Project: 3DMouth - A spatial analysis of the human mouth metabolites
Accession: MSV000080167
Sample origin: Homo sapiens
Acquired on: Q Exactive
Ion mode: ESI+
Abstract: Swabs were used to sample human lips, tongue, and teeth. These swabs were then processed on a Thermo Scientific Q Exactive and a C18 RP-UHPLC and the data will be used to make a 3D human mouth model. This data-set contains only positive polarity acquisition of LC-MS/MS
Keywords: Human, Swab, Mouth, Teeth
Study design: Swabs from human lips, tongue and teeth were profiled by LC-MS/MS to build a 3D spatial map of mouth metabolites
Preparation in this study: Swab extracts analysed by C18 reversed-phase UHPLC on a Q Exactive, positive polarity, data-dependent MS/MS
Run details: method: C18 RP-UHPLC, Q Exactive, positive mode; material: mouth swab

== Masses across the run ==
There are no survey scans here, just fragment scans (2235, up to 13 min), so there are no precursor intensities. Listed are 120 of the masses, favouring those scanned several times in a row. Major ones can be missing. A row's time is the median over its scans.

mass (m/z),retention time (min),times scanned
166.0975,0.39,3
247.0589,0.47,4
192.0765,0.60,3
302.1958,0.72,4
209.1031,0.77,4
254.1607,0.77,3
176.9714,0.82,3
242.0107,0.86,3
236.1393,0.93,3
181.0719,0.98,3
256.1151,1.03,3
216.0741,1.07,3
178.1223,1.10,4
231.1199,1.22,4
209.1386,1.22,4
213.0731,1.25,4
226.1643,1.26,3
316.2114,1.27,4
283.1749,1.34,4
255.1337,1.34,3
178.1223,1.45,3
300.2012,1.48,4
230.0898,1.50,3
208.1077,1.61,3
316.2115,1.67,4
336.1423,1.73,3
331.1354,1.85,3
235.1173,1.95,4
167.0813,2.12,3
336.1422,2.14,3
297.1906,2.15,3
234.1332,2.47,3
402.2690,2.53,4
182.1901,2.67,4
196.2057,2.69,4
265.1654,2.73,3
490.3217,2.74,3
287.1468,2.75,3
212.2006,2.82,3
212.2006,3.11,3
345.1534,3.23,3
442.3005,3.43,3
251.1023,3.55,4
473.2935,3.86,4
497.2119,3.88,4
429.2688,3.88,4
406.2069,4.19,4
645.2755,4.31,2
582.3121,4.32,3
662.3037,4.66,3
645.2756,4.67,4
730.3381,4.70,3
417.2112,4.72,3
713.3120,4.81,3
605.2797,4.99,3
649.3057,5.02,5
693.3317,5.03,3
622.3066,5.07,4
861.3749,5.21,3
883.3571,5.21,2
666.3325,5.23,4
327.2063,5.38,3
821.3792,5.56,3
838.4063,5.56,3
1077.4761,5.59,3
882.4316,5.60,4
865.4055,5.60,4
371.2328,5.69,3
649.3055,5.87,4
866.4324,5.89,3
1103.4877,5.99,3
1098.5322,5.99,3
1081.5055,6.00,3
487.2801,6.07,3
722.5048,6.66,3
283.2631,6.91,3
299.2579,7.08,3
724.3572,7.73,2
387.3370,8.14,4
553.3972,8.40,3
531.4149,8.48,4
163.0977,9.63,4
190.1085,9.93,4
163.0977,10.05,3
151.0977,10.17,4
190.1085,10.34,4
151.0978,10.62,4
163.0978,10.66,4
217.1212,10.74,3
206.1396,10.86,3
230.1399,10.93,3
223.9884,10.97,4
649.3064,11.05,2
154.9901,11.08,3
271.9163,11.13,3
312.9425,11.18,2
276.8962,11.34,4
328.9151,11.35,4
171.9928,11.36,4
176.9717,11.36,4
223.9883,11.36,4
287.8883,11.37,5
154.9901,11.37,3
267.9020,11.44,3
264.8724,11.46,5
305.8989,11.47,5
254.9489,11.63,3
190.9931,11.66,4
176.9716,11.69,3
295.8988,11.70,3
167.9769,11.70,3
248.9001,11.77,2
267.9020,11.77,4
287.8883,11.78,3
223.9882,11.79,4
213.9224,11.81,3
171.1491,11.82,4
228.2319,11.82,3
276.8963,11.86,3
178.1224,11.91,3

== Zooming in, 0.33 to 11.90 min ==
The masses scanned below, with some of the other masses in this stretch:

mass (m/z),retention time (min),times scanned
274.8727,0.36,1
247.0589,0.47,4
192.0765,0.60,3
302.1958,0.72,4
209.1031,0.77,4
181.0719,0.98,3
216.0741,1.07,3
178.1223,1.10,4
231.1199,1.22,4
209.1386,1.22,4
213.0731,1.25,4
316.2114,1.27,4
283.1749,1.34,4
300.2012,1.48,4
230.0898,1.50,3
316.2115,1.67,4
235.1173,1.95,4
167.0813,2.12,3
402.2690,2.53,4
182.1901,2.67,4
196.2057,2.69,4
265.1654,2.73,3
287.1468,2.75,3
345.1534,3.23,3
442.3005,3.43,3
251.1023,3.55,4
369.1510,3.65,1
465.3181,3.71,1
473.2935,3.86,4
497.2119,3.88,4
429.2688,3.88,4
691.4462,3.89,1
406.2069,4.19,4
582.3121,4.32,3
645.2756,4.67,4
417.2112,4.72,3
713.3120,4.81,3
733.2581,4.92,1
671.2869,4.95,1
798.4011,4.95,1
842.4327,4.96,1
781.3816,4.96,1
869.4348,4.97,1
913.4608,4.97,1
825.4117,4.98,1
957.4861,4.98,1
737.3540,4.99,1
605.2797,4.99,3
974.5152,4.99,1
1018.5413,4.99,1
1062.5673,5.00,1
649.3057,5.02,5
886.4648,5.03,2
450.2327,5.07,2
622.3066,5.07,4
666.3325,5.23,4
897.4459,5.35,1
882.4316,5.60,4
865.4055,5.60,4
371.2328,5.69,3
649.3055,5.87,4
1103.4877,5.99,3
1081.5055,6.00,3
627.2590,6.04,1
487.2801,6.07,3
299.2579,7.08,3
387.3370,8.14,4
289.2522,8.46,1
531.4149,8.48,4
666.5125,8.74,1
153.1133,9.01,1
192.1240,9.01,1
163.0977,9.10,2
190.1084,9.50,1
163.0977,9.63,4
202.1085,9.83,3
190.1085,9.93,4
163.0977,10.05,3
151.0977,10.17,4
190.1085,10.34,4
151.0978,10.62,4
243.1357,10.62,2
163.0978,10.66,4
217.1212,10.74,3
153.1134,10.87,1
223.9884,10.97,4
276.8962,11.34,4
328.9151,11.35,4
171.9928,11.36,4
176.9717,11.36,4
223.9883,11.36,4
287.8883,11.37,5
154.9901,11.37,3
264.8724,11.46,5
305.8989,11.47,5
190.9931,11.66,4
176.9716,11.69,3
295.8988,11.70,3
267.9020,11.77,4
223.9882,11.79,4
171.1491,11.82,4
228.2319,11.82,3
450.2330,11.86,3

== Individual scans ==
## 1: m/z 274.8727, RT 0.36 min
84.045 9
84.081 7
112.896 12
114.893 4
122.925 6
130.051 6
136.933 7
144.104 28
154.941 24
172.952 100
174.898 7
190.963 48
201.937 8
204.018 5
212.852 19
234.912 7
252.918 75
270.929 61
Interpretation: Reads as inorganic or metal-containing ion. A better scan would help confirm this. Estimated probability 0.75.

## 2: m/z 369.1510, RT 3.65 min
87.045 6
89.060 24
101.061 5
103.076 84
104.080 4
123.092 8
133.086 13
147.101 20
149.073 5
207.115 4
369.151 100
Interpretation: By mass alone: 123.092 C7H11N2+, 89.060 C4H9O2+. Often a marker: 89.060 (polyethylene glycol unit); isomers are possible. Ranked ion formulas (unconfirmed): C14H21N6O6+ 0.09. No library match.

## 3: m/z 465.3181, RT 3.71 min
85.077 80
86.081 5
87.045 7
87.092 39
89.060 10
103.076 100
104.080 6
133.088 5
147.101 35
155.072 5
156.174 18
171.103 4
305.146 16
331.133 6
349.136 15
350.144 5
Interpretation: By mass alone: 156.174 C10H22N+, 89.060 C4H9O2+, 87.092 C4H11N2+, 85.077 C4H9N2+. No confident formula. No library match.

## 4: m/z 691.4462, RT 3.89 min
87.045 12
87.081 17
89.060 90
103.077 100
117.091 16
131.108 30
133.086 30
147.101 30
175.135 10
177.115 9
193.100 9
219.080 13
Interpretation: Composition C32H67O15+; not identified further. This ion alone may not settle the call. Estimated probability 0.91.
Peak assignments: 219.080 C16H11O+ | 147.101 C7H15O3+ | 117.091 C6H13O2+ | 89.060 C4H9O2+ | 87.081 C5H11O+

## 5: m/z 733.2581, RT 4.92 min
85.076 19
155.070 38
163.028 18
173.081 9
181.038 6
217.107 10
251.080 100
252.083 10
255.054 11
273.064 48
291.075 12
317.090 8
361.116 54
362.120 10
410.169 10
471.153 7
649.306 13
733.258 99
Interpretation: By mass alone: 85.076 C4H9N2+. Ranked ion formulas (unconfirmed): C38H41N2O13+ 0.15. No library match.

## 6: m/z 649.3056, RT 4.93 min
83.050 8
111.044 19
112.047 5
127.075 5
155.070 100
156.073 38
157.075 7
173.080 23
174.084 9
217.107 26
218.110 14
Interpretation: Ion formula probably C30H49O15+. Estimated probability 0.66.
Chance of each structure for C30H48O15 [M+H]+: O=C1CCCCC(=O)OCCOCCOC(=O)CCCCC(=O)OCCOCCOC(=O)CCCCC(=O)OCCOCCO1 (in silico) (0.22) | not listed (0.78)
Peak assignments: 218.110 C17H14+• | 217.107 C10H17O5+ | 173.080 C8H13O4+ | 127.075 C7H11O2+ | 111.044 C6H7O2+ | 83.050 C5H7O+

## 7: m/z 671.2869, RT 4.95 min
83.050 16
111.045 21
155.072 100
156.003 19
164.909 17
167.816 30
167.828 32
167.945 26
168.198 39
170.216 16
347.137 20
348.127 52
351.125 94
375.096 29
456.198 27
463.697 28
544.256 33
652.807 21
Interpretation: Composition C30H48NaO15+; not identified further. This ion alone may not settle the call.

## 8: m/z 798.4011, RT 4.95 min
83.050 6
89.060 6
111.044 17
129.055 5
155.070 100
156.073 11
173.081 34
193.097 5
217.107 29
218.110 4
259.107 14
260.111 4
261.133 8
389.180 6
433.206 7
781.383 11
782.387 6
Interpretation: By mass alone: 89.060 C4H9O2+, 83.050 C5H7O+. No confident formula. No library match.

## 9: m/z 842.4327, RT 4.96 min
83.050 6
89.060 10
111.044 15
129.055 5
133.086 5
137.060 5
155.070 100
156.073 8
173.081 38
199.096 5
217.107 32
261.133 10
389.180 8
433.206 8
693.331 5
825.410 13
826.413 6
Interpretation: Neutral losses: NH3 to 825.410. By mass alone: 89.060 C4H9O2+, 83.050 C5H7O+. No confident formula. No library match.

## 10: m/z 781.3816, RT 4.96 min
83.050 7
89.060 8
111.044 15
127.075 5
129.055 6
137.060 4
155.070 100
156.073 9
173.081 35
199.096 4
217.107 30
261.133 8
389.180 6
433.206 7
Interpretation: By mass alone: 89.060 C4H9O2+, 83.050 C5H7O+. No confident formula. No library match.

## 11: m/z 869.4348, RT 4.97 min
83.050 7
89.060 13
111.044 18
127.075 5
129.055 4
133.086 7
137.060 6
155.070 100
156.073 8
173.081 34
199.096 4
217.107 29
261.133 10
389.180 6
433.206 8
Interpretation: Ion formula probably C40H69O20+. This ion alone may not settle the call. Estimated probability 0.77.
Peak assignments: 433.206 C20H33O10+ | 389.180 C18H29O9+ | 261.133 C12H21O6+ | 217.107 C10H17O5+ | 199.096 C10H15O4+ | 173.081 C8H13O4+ | 137.060 C8H9O2+ | 129.055 C6H9O3+ | 127.075 C7H11O2+ | 111.044 C6H7O2+ | 89.060 C4H9O2+ | 83.050 C5H7O+

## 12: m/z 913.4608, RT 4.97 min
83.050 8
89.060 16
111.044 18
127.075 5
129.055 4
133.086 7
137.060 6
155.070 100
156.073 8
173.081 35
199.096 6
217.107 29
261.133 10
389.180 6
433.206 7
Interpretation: By mass alone: 89.060 C4H9O2+, 83.050 C5H7O+. Often a marker: 89.060 (polyethylene glycol unit); isomers are possible. No confident formula. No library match.

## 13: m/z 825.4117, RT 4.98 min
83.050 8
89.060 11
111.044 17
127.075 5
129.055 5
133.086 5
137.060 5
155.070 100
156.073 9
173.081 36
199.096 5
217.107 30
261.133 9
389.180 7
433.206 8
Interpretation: By mass alone: 89.060 C4H9O2+, 83.050 C5H7O+. No confident formula. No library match.

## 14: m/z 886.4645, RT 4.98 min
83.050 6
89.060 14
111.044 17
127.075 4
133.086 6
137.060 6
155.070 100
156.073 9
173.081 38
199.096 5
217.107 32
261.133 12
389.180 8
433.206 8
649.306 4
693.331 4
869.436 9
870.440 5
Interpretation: Ion formula probably C40H72NO20+. Estimated probability 0.84.
Peak assignments: 870.440 C39H68NO20+ loss of CH4 | 869.436 C40H69O20+ loss of NH3 | 693.331 C32H53O16+ | 649.306 C30H49O15+ | 433.206 C20H33O10+ | 389.180 C18H29O9+ | 261.133 C12H21O6+ | 217.107 C10H17O5+ | 199.096 C10H15O4+ | 173.081 C8H13O4+ | 137.060 C8H9O2+ | 127.075 C7H11O2+ | 111.044 C6H7O2+ | 89.060 C4H9O2+ | 83.050 C5H7O+

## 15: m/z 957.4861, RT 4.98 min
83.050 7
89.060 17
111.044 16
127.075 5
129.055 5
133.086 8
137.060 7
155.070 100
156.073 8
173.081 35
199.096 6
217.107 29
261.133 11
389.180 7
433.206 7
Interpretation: Ion formula probably C44H77O22+. This ion alone may not settle the call. Estimated probability 0.68.
Peak assignments: 433.206 C20H33O10+ | 389.180 C18H29O9+ | 261.133 C12H21O6+ | 217.107 C10H17O5+ | 199.096 C10H15O4+ | 173.081 C8H13O4+ | 137.060 C8H9O2+ | 129.055 C6H9O3+ | 127.075 C7H11O2+ | 111.044 C6H7O2+ | 89.060 C4H9O2+ | 83.050 C5H7O+

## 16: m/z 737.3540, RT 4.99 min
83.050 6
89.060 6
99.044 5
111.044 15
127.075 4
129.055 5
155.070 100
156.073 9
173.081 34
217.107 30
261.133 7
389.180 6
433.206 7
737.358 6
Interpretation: Ion formula probably C34H57O17+. This ion alone may not settle the call. Estimated probability 0.51.
Peak assignments: 737.358 C34H57O17+ precursor | 433.206 C20H33O10+ | 389.180 C18H29O9+ | 261.133 C12H21O6+ | 217.107 C10H17O5+ | 173.081 C8H13O4+ | 129.055 C6H9O3+ | 127.075 C7H11O2+ | 111.044 C6H7O2+ | 99.044 C5H7O2+ | 89.060 C4H9O2+ | 83.050 C5H7O+

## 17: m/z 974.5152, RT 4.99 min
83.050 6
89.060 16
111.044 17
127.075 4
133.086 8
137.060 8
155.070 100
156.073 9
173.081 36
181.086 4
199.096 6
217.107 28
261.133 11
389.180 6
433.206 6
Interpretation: Ion formula probably C44H80NO22+. Estimated probability 0.85.
Peak assignments: 433.206 C20H33O10+ | 389.180 C18H29O9+ | 261.133 C12H21O6+ | 217.107 C10H17O5+ | 199.096 C10H15O4+ | 181.086 C10H13O3+ | 173.081 C8H13O4+ | 137.060 C8H9O2+ | 127.075 C7H11O2+ | 111.044 C6H7O2+ | 89.060 C4H9O2+ | 83.050 C5H7O+

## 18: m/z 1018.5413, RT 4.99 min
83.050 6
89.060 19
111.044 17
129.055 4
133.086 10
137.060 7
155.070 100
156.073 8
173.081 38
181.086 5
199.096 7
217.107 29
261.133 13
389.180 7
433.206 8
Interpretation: Ion formula probably C46H84NO23+. Estimated probability 0.58.
Peak assignments: 433.206 C20H33O10+ | 389.180 C18H29O9+ | 261.133 C12H21O6+ | 217.107 C10H17O5+ | 199.096 C10H15O4+ | 181.086 C10H13O3+ | 173.081 C8H13O4+ | 137.060 C8H9O2+ | 129.055 C6H9O3+ | 111.044 C6H7O2+ | 89.060 C4H9O2+ | 83.050 C5H7O+

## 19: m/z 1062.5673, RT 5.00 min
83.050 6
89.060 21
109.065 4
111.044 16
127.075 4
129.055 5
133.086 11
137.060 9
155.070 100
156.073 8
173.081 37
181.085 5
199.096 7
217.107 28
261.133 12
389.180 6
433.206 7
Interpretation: By mass alone: 89.060 C4H9O2+, 83.050 C5H7O+. Often a marker: 89.060 (polyethylene glycol unit); isomers are possible. No confident formula. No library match.

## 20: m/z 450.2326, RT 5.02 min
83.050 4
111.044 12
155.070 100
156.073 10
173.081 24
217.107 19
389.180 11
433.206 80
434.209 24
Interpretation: Likely 1,4,7,14,17,20-hexaoxacyclohexacosane-8,13,21,26-tetrone, O=C1CCCCC(=O)OCCOCCOC(=O)CCCCC(=O)OCCOCCO1 (C20H32O10, [M+NH4]+). Estimated probability 0.74. Class: Carboxylic acids and derivatives.
Chance of each structure for C20H32O10 [M+NH4]+: 1,4,7,14,17,20-hexaoxacyclohexacosane-8,13,21,26-tetrone, O=C1CCCCC(=O)OCCOCCOC(=O)CCCCC(=O)OCCOCCO1 (0.74) | not listed (0.26)
Peak assignments: 433.206 C20H33O10+ loss of NH3 | 389.180 C18H29O9+ loss of C2H7NO | 217.107 C10H17O5+ | 173.081 C8H13O4+ | 111.044 C6H7O2+ | 83.050 C5H7O+

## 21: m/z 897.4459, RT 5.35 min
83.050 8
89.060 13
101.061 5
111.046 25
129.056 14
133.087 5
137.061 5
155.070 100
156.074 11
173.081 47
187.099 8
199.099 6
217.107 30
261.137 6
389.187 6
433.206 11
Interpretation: By mass alone: 137.061 C8H9O2+, 89.060 C4H9O2+. No confident formula. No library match.

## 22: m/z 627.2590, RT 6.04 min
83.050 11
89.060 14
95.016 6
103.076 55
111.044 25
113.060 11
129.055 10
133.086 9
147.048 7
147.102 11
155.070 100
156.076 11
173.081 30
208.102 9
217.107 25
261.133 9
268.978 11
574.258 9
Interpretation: By mass alone: 89.060 C4H9O2+, 83.050 C5H7O+. No confident formula. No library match.

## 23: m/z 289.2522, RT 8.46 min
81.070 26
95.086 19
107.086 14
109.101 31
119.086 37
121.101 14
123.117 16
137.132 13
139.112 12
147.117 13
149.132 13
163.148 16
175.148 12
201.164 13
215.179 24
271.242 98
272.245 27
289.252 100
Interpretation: Composition C20H33O+; not identified further. Estimated probability 1.00.
Peak assignments: 289.252 C20H33O+ precursor | 271.242 C20H31+ loss of H2O | 215.179 C16H23+ loss of C4H10O | 201.164 C15H21+ loss of C5H12O | 175.148 C13H19+ | 163.148 C12H19+ | 149.132 C11H17+ | 147.117 C11H15+ | 139.112 C9H15O+ | 137.132 C10H17+ | 123.117 C9H15+ | 121.101 C9H13+ | 119.086 C9H11+ | 109.101 C8H13+ | 107.086 C8H11+ | 95.086 C7H11+ | 81.070 C6H9+

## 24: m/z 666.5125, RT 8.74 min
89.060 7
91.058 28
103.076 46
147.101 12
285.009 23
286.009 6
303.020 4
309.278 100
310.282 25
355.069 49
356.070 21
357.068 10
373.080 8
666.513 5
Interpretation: Ion C35H72NO10+, likely [M+NH4]+ of C35H68O10; structure open. Estimated probability 0.99. Class: Fatty Acyls.
Chance of each structure for C35H68O10 [M+NH4]+: CCCCCCCCC=CCCCCCCCC(=O)OCCOCCOCCOCCOCCOCCOCCOCCOC (in silico) (0.14) | not listed (0.86)
Peak assignments: 666.513 C35H72NO10+ precursor | 309.278 C20H37O2+ | 147.101 C7H15O3+ | 103.076 C5H11O2+

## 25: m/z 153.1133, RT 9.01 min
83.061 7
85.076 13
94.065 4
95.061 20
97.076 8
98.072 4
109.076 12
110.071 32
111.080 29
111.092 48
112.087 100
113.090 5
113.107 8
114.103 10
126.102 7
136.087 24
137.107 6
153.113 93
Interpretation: Composition C7H13N4+; not identified further. Estimated probability 1.00.
Peak assignments: 153.113 C7H13N4+ precursor | 136.087 C7H10N3+ loss of NH3 | 126.102 C6H12N3+ loss of HCN | 114.103 C5H12N3+ loss of C2HN | 113.107 C6H13N2+ loss of CN2 | 112.087 C5H10N3+ loss of C2H3N | 111.092 C6H11N2+ loss of CH2N2 | 110.071 C5H8N3+ loss of C2H5N | 109.076 C6H9N2+ loss of CH4N2 | 98.072 C4H8N3+ loss of C3H5N | 97.076 C5H9N2+ loss of C2H4N2 | 95.061 C5H7N2+ loss of C2H6N2 | 94.065 C6H8N+ loss of CH5N3 | 85.076 C4H9N2+ loss of C3H4N2 | 83.061 C4H7N2+ loss of C3H6N2

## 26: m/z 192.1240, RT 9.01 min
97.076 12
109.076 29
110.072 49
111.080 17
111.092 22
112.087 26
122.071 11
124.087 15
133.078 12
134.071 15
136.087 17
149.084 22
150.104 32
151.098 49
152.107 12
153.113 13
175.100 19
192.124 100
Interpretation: Composition C9H14N5+; not identified further. Estimated probability 0.96.
Peak assignments: 192.124 C9H14N5+ precursor | 153.113 C7H13N4+ loss of C2HN | 152.107 C7H12N4+• | 151.098 C7H11N4+ loss of C2H3N | 136.087 C7H10N3+ loss of C2H4N2 | 134.071 C7H8N3+ loss of C2H6N2 | 124.087 C6H10N3+ loss of C3H4N2 | 122.071 C6H8N3+ loss of C3H6N2 | 112.087 C5H10N3+ loss of C4H4N2 | 111.092 C6H11N2+ loss of C3H3N3 | 110.072 C5H8N3+ loss of C4H6N2 | 109.076 C6H9N2+ loss of C3H5N3 | 97.076 C5H9N2+ loss of C4H5N3

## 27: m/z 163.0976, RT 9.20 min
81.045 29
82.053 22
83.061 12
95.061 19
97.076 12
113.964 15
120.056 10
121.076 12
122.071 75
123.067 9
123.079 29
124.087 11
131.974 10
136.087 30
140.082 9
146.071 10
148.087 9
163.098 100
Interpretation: Composition C8H11N4+; not identified further. Estimated probability 1.00.
Peak assignments: 163.098 C8H11N4+ precursor | 146.071 C8H8N3+ loss of NH3 | 136.087 C7H10N3+ loss of HCN | 124.087 C6H10N3+ loss of C2HN | 123.079 C6H9N3+• | 123.067 C5H7N4+ loss of C3H4 | 122.071 C6H8N3+ loss of C2H3N | 121.076 C7H9N2+ loss of CH2N2 | 120.056 C6H6N3+ loss of C2H5N | 97.076 C5H9N2+ loss of C3H2N2 | 95.061 C5H7N2+ loss of C3H4N2 | 83.061 C4H7N2+ loss of C4H4N2 | 81.045 C4H5N2+ loss of C4H6N2

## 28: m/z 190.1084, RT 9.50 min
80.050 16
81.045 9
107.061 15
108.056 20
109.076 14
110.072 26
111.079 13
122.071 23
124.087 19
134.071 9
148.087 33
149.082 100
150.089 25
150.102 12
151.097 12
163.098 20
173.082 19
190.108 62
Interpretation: Composition C9H12N5+; not identified further. Estimated probability 0.97.
Peak assignments: 190.108 C9H12N5+ precursor | 173.082 C9H9N4+ loss of NH3 | 163.098 C8H11N4+ loss of HCN | 151.097 C7H11N4+ loss of C2HN | 150.102 C8H12N3+ loss of CN2 | 150.089 C7H10N4+• | 149.082 C7H9N4+ loss of C2H3N | 148.087 C8H10N3+ loss of CH2N2 | 134.071 C7H8N3+ loss of C2H4N2 | 124.087 C6H10N3+ loss of C3H2N2 | 122.071 C6H8N3+ loss of C3H4N2 | 110.072 C5H8N3+ loss of C4H4N2 | 109.076 C6H9N2+ loss of C3H3N3 | 108.056 C5H6N3+ loss of C4H6N2 | 107.061 C6H7N2+ loss of C3H5N3 | 81.045 C4H5N2+ | 80.050 C5H6N+

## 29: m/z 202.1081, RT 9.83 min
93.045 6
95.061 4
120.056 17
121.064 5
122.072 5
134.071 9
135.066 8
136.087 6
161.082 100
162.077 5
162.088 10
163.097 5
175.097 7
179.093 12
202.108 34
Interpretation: Composition C10H12N5+; not identified further. Estimated probability 0.99.
Peak assignments: 202.108 C10H12N5+ precursor | 175.097 C9H11N4+ loss of HCN | 163.097 C8H11N4+ loss of C2HN | 162.077 C7H8N5+ loss of C3H4 | 161.082 C8H9N4+ loss of C2H3N | 136.087 C7H10N3+ loss of C3H2N2 | 135.066 C6H7N4+ loss of C4H5N | 134.071 C7H8N3+ loss of C3H4N2 | 122.072 C6H8N3+ loss of C4H4N2 | 120.056 C6H6N3+ loss of C4H6N2 | 95.061 C5H7N2+ | 93.045 C5H5N2+

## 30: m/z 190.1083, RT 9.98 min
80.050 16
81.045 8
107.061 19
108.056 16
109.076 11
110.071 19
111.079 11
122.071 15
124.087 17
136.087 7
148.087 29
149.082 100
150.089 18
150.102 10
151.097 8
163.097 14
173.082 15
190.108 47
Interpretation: Composition C9H12N5+; not identified further. Estimated probability 0.97.
Peak assignments: 190.108 C9H12N5+ precursor | 173.082 C9H9N4+ loss of NH3 | 163.097 C8H11N4+ loss of HCN | 151.097 C7H11N4+ loss of C2HN | 150.102 C8H12N3+ loss of CN2 | 149.082 C7H9N4+ loss of C2H3N | 148.087 C8H10N3+ loss of CH2N2 | 136.087 C7H10N3+ loss of C2H2N2 | 124.087 C6H10N3+ loss of C3H2N2 | 122.071 C6H8N3+ loss of C3H4N2 | 110.071 C5H8N3+ loss of C4H4N2 | 109.076 C6H9N2+ loss of C3H3N3 | 108.056 C5H6N3+ loss of C4H6N2 | 107.061 C6H7N2+ loss of C3H5N3 | 81.045 C4H5N2+ | 80.050 C5H6N+

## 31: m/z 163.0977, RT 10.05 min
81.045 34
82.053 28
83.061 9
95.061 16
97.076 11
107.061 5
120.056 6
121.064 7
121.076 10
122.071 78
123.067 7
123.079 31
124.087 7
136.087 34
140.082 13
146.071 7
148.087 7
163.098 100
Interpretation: Composition C8H11N4+; not identified further. Estimated probability 1.00.
Peak assignments: 163.098 C8H11N4+ precursor | 146.071 C8H8N3+ loss of NH3 | 136.087 C7H10N3+ loss of HCN | 124.087 C6H10N3+ loss of C2HN | 123.079 C6H9N3+• | 123.067 C5H7N4+ loss of C3H4 | 122.071 C6H8N3+ loss of C2H3N | 121.076 C7H9N2+ loss of CH2N2 | 120.056 C6H6N3+ loss of C2H5N | 107.061 C6H7N2+ loss of C2H4N2 | 97.076 C5H9N2+ loss of C3H2N2 | 95.061 C5H7N2+ loss of C3H4N2 | 83.061 C4H7N2+ loss of C4H4N2 | 81.045 C4H5N2+ loss of C4H6N2

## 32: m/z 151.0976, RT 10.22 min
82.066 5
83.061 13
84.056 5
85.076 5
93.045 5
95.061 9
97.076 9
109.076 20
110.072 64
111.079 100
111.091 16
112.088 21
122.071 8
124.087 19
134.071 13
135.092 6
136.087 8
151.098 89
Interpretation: Composition C7H11N4+; not identified further. Estimated probability 0.99.
Peak assignments: 151.098 C7H11N4+ precursor | 134.071 C7H8N3+ loss of NH3 | 124.087 C6H10N3+ loss of HCN | 122.071 C6H8N3+ loss of CH3N | 112.088 C5H10N3+ loss of C2HN | 111.091 C6H11N2+ loss of CN2 | 110.072 C5H8N3+ loss of C2H3N | 109.076 C6H9N2+ loss of CH2N2 | 97.076 C5H9N2+ loss of C2H2N2 | 95.061 C5H7N2+ loss of C2H4N2 | 93.045 C5H5N2+ loss of C2H6N2 | 85.076 C4H9N2+ loss of C3H2N2 | 84.056 C3H6N3+ loss of C4H5N | 83.061 C4H7N2+ loss of C3H4N2 | 82.066 C5H8N+ loss of C2H3N3

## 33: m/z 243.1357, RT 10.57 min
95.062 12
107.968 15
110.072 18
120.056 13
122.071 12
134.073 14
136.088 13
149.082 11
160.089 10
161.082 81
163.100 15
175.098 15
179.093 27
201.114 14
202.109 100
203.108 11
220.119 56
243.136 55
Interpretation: Composition C12H15N6+; not identified further. This ion alone may not settle the call. Estimated probability 0.97.
Peak assignments: 243.136 C12H15N6+ precursor | 202.109 C10H12N5+ loss of C2H3N | 201.114 C11H13N4+ loss of CH2N2 | 175.098 C9H11N4+ loss of C3H4N2 | 161.082 C8H9N4+ loss of C4H6N2 | 149.082 C7H9N4+ loss of C5H6N2 | 122.071 C6H8N3+ | 120.056 C6H6N3+ | 110.072 C5H8N3+

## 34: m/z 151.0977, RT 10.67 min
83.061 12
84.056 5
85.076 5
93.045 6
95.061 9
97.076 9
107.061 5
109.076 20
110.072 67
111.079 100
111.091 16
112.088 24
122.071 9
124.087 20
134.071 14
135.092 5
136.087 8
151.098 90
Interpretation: Composition C7H11N4+; not identified further. Estimated probability 0.99.
Peak assignments: 151.098 C7H11N4+ precursor | 134.071 C7H8N3+ loss of NH3 | 124.087 C6H10N3+ loss of HCN | 122.071 C6H8N3+ loss of CH3N | 112.088 C5H10N3+ loss of C2HN | 111.091 C6H11N2+ loss of CN2 | 110.072 C5H8N3+ loss of C2H3N | 109.076 C6H9N2+ loss of CH2N2 | 107.061 C6H7N2+ loss of CH4N2 | 97.076 C5H9N2+ loss of C2H2N2 | 95.061 C5H7N2+ loss of C2H4N2 | 93.045 C5H5N2+ loss of C2H6N2 | 85.076 C4H9N2+ loss of C3H2N2 | 84.056 C3H6N3+ loss of C4H5N | 83.061 C4H7N2+ loss of C3H4N2

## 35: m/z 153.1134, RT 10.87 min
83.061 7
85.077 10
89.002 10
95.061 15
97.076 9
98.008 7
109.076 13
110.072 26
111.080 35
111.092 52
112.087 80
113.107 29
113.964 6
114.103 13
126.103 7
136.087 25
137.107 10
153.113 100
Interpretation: Composition C7H13N4+; not identified further. Estimated probability 0.99.
Peak assignments: 153.113 C7H13N4+ precursor | 136.087 C7H10N3+ loss of NH3 | 126.103 C6H12N3+ loss of HCN | 114.103 C5H12N3+ loss of C2HN | 113.107 C6H13N2+ loss of CN2 | 112.087 C5H10N3+ loss of C2H3N | 111.092 C6H11N2+ loss of CH2N2 | 110.072 C5H8N3+ loss of C2H5N | 109.076 C6H9N2+ loss of CH4N2 | 97.076 C5H9N2+ loss of C2H4N2 | 95.061 C5H7N2+ loss of C2H6N2 | 85.077 C4H9N2+ loss of C3H4N2 | 83.061 C4H7N2+ loss of C3H6N2

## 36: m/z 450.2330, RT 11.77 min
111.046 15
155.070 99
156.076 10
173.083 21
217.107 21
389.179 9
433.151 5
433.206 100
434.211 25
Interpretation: Composition C20H36NO10+; not identified further. Estimated probability 0.99.
Peak assignments: 433.206 C20H33O10+ loss of NH3 | 217.107 C10H17O5+ | 173.083 C11H11NO+•

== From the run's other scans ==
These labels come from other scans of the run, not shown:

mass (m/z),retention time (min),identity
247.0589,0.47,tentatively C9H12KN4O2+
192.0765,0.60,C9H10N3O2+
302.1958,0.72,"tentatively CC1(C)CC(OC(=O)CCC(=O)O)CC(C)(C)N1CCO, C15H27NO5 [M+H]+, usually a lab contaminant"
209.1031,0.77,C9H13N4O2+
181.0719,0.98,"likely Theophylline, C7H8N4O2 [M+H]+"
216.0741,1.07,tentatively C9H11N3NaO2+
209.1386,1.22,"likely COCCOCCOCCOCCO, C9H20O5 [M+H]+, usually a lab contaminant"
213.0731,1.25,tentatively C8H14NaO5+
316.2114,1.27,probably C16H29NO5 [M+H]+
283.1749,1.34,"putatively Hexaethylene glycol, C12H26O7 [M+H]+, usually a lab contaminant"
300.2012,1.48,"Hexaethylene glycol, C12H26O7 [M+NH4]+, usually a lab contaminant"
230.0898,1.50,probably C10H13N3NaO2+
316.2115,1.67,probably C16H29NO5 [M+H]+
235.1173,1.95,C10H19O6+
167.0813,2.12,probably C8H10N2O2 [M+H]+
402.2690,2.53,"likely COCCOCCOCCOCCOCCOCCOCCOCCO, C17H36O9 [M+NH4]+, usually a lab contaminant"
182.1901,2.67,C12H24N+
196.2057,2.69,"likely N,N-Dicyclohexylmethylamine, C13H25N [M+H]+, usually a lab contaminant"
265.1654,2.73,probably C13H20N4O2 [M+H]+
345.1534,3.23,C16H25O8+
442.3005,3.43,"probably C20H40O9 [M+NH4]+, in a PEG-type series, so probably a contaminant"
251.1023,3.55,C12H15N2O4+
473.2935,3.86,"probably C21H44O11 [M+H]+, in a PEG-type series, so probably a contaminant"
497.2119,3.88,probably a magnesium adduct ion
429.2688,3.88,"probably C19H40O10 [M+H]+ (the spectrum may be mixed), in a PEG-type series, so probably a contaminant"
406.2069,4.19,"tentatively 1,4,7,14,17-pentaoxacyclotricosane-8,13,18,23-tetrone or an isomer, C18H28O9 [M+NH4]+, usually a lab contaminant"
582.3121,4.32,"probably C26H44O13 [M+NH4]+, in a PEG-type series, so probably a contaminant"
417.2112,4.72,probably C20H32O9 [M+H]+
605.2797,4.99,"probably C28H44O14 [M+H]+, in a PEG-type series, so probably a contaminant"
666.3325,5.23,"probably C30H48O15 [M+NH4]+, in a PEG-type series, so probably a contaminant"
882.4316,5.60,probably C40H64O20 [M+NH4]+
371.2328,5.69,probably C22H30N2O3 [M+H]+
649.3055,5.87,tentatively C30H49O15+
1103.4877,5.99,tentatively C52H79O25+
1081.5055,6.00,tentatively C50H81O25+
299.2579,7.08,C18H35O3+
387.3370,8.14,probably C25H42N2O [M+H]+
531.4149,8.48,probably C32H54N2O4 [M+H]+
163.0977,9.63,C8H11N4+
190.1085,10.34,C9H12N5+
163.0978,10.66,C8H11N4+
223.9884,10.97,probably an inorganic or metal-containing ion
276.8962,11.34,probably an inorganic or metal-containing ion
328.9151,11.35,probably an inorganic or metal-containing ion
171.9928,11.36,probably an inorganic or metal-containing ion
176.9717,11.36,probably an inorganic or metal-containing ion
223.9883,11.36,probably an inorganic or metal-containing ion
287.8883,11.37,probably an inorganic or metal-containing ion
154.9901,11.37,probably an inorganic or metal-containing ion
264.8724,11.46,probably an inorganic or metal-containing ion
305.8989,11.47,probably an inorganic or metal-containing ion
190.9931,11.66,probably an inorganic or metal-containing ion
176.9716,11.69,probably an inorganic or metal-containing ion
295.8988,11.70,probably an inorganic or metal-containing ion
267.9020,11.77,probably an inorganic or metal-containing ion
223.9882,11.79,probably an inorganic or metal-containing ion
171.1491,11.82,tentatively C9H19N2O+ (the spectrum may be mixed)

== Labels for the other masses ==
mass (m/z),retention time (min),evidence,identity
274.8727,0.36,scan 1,probably an inorganic or metal-containing ion
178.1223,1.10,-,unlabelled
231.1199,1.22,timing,"probably [M+Na]+ of the molecule that gives 209.1386 (likely COCCOCCOCCOCCO), usually a lab contaminant"
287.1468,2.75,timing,probably [M+Na]+ of the molecule that gives 265.1654 (C13H20N4O2)
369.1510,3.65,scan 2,unlabelled
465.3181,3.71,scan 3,unlabelled
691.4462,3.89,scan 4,probably C32H67O15+
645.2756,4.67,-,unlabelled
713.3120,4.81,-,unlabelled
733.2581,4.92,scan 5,unlabelled
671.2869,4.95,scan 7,probably C30H48NaO15+
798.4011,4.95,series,"probably a PEG-type polymer or detergent, in a series with steps of C2H4O"
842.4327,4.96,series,"probably a PEG-type polymer or detergent, in a series with steps of C2H4O"
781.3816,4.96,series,"probably a PEG-type polymer or detergent, in a series with steps of C2H4O"
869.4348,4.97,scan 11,"tentatively C40H69O20+, in a PEG-type series, so probably a contaminant"
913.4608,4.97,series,"probably a PEG-type polymer or detergent, in a series with steps of C2H4O"
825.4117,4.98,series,"probably a PEG-type polymer or detergent, in a series with steps of C2H4O"
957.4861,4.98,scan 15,"tentatively C44H77O22+, in a PEG-type series, so probably a contaminant"
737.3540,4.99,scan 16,"tentatively C34H57O17+, in a PEG-type series, so probably a contaminant"
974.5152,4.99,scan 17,"tentatively C44H80NO22+, in a PEG-type series, so probably a contaminant"
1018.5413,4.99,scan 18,"tentatively C46H84NO23+, in a PEG-type series, so probably a contaminant"
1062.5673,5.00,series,"probably a PEG-type polymer or detergent, in a series with steps of C2H4O"
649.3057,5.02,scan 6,"tentatively C30H49O15+, in a PEG-type series, so probably a contaminant"
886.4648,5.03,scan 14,"tentatively C40H72NO20+, in a PEG-type series, so probably a contaminant"
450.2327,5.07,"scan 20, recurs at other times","likely 1,4,7,14,17,20-hexaoxacyclohexacosane-8,13,21,26-tetrone, C20H32O10 [M+NH4]+, usually a lab contaminant (perhaps background, or a peak's tail)"
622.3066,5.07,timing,"probably [M+NH4]+ of the molecule that gives 605.2797 (C28H44O14), in a PEG-type series, so probably a contaminant"
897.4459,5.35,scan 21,unlabelled
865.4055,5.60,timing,probably [M+H]+ of the molecule that gives 882.4316 (C40H64O20)
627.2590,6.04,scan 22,unlabelled
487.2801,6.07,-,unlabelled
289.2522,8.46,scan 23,C20H33O+
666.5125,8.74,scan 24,probably C35H68O10 [M+NH4]+
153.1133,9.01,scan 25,C7H13N4+
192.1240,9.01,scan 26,C9H14N5+
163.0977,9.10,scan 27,C8H11N4+
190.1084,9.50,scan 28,C9H12N5+
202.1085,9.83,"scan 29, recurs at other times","C10H12N5+ (perhaps background, or a peak's tail)"
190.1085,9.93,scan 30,C9H12N5+
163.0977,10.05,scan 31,C8H11N4+
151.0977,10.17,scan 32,C7H11N4+
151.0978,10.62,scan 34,C7H11N4+
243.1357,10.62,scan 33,probably C12H15N6+
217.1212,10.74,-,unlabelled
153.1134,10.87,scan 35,C7H13N4+
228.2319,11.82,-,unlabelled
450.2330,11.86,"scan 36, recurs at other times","C20H36NO10+ (perhaps background, or a peak's tail)"

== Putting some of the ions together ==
- At 1.22 min, 2 masses probably come from one molecule, likely COCCOCCOCCOCCO (C9H20O5), usually a lab contaminant: 209.1386 [M+H]+ and 231.1199 [M+Na]+.
- At 2.73 min, 2 masses probably come from one molecule, C13H20N4O2: 265.1654 [M+H]+ and 287.1468 [M+Na]+.
- At 4.99 min, 2 masses probably come from one molecule, C28H44O14, in a PEG-type series, so probably a contaminant: 605.2797 [M+H]+ and 622.3066 [M+NH4]+.
- At 5.60 min, 2 masses probably come from one molecule, C40H64O20: 882.4316 [M+NH4]+ and 865.4055 [M+H]+.